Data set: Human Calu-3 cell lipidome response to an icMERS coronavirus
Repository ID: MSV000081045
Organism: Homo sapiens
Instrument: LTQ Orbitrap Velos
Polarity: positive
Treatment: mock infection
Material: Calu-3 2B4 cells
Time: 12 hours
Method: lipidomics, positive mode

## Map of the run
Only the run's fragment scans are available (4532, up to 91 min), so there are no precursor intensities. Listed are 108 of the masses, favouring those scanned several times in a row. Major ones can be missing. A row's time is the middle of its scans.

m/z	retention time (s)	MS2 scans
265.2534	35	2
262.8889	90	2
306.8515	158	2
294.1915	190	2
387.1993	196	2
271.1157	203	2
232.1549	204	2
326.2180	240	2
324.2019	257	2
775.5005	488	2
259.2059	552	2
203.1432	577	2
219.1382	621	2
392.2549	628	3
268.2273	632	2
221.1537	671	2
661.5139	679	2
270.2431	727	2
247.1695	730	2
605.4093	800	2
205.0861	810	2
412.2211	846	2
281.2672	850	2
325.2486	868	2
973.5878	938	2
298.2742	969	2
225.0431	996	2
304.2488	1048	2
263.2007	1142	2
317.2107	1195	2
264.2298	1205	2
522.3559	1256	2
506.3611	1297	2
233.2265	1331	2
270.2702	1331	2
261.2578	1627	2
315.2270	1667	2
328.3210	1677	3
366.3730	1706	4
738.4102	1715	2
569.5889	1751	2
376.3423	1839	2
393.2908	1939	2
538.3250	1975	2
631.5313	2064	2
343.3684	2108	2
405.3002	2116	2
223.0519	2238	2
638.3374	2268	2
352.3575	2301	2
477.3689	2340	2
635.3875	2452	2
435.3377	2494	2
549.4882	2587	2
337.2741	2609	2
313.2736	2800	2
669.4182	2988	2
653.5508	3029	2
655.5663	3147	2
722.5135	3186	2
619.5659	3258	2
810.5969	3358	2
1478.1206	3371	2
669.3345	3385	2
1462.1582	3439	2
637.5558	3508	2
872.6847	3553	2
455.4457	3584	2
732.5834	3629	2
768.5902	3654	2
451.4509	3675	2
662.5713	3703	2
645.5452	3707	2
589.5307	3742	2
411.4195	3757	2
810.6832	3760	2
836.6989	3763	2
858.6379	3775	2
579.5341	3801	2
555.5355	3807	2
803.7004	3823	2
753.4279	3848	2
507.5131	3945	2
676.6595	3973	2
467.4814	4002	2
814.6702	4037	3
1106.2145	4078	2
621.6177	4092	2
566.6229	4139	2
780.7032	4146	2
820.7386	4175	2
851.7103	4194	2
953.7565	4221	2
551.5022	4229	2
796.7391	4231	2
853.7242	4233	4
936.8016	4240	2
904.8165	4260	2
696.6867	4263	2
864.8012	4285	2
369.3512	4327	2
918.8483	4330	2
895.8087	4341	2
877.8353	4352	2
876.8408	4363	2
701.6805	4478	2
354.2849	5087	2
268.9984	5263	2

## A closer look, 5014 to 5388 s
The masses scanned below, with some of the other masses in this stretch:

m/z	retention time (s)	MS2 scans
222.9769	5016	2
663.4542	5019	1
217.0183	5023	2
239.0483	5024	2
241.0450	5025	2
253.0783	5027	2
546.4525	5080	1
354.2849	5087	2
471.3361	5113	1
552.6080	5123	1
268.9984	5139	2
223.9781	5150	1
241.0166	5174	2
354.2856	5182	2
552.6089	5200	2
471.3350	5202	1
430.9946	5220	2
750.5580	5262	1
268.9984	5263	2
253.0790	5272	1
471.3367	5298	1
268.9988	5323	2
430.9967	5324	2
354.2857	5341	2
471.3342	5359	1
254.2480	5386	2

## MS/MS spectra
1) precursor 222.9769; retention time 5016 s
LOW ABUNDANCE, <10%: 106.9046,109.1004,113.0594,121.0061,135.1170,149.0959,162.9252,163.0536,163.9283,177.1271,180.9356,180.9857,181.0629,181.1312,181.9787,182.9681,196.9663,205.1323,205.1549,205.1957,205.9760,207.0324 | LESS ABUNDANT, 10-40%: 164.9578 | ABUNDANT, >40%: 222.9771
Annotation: Likely inorganic or metal-containing ion. (p = 0.80)

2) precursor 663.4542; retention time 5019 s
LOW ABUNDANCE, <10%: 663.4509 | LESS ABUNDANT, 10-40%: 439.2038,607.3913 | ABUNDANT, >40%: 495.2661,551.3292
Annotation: [M+H]+ of C42H63O4P; best candidate, uncertain: Tris(2,4-di-tert-butylphenyl)phosphate, CC(C)(C)c1ccc(OP(=O)(Oc2ccc(C(C)(C)C)cc2C(C)(C)C)Oc2ccc(C(C)(C)C)cc2C(C)(C)C)c(C(C)(C)C)c1. (p = 0.54). Likely class: Organic phosphoric acids and derivatives.
Annotated peaks:
- 663.4509: C42H64O4P+ (precursor)
- 607.3913: C38H56O4P+
- 551.3292: C34H48O4P+
- 495.2661: C30H40O4P+
- 439.2038: C26H32O4P+
Ranked candidates for C42H63O4P [M+H]+:
- Tris(2,4-di-tert-butylphenyl)phosphate, CC(C)(C)c1ccc(OP(=O)(Oc2ccc(C(C)(C)C)cc2C(C)(C)C)Oc2ccc(C(C)(C)C)cc2C(C)(C)C)c(C(C)(C)C)c1 (54%)
- tris(3,5-ditert-butylphenyl) phosphate, CC(C)(C)c1cc(OP(=O)(Oc2cc(C(C)(C)C)cc(C(C)(C)C)c2)Oc2cc(C(C)(C)C)cc(C(C)(C)C)c2)cc(C(C)(C)C)c1 (4%)
- other (42%)

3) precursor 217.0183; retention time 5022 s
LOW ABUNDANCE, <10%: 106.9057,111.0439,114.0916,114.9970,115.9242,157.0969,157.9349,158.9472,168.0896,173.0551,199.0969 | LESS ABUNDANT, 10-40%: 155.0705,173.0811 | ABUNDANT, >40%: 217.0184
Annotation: Small ions: 111.0439 C6H7O2+. Formula: undetermined. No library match.

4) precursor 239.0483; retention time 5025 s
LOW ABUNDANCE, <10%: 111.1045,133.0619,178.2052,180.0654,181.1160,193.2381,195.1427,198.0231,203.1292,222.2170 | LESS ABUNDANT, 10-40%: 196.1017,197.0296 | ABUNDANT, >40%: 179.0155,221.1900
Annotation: Likely inorganic or metal-containing ion. This scan alone may not settle the call. (p = 0.74)

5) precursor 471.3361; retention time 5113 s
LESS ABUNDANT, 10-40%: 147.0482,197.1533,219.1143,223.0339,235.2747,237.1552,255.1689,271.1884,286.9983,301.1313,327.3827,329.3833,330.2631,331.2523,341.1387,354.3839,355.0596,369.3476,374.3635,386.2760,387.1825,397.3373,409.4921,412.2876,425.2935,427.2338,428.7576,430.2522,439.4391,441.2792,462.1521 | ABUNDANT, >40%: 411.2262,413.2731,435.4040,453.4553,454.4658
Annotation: Mass differences fit C2H6O to 425.2935, C2H2O3 to 397.3373. Formula: undetermined. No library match.

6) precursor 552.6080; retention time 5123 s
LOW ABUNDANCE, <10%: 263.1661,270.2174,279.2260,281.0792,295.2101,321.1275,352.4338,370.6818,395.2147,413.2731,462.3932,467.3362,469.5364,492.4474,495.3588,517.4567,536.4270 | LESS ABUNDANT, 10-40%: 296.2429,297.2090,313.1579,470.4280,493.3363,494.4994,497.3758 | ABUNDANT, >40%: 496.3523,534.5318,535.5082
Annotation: Tentative composition C37H78NO+. This scan alone may not settle the call.

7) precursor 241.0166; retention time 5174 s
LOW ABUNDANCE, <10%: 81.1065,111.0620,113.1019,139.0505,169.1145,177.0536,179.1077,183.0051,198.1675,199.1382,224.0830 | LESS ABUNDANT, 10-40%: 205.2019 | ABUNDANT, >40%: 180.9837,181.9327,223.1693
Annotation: Likely inorganic or metal-containing ion. This scan alone may not settle the call. (p = 0.78)

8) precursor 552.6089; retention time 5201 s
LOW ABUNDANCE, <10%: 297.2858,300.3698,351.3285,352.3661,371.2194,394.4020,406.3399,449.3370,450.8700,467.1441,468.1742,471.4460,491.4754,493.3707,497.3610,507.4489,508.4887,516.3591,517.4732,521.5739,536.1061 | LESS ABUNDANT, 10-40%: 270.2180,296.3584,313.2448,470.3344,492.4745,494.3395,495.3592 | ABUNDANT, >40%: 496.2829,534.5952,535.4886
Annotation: Tentative composition C37H78NO+. This scan alone may not settle the call.

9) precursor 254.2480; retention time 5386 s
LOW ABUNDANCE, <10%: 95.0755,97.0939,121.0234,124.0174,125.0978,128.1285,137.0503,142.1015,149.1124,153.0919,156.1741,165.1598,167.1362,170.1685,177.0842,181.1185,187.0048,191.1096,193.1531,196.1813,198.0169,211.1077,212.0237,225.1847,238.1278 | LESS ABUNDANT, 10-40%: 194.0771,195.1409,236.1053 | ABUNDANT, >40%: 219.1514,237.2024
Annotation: The ion is C16H32NO+. This scan alone may not settle the call. Some main peaks are unassigned, so the spectrum may be mixed.

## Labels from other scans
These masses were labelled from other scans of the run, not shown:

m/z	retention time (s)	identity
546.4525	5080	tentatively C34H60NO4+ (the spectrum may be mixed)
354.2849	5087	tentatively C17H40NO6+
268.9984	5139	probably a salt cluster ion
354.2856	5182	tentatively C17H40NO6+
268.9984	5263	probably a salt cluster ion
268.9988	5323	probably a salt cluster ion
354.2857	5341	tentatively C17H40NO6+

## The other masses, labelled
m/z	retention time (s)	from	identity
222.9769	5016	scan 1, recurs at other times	probably an inorganic or metal-containing ion (perhaps background, or a peak's tail)
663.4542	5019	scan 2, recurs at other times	tentatively Tris(2,4-di-tert-butylphenyl)phosphate, C42H63O4P [M+H]+, usually a lab contaminant (perhaps background, or a peak's tail)
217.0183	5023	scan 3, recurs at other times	unassigned (perhaps background, or a peak's tail)
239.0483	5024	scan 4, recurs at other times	probably an inorganic or metal-containing ion (perhaps background, or a peak's tail)
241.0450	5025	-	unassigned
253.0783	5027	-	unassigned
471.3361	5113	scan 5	unassigned
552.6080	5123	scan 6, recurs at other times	tentatively C37H78NO+ (perhaps background, or a peak's tail)
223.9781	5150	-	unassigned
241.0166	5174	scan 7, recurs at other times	probably an inorganic or metal-containing ion (perhaps background, or a peak's tail)
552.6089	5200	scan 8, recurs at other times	tentatively C37H78NO+ (perhaps background, or a peak's tail)
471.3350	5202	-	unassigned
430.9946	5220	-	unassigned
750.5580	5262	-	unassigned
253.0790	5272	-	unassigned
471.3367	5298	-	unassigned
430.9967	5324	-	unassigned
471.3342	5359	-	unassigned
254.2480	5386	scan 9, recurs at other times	probably C16H32NO+ (the spectrum may be mixed) (perhaps background, or a peak's tail)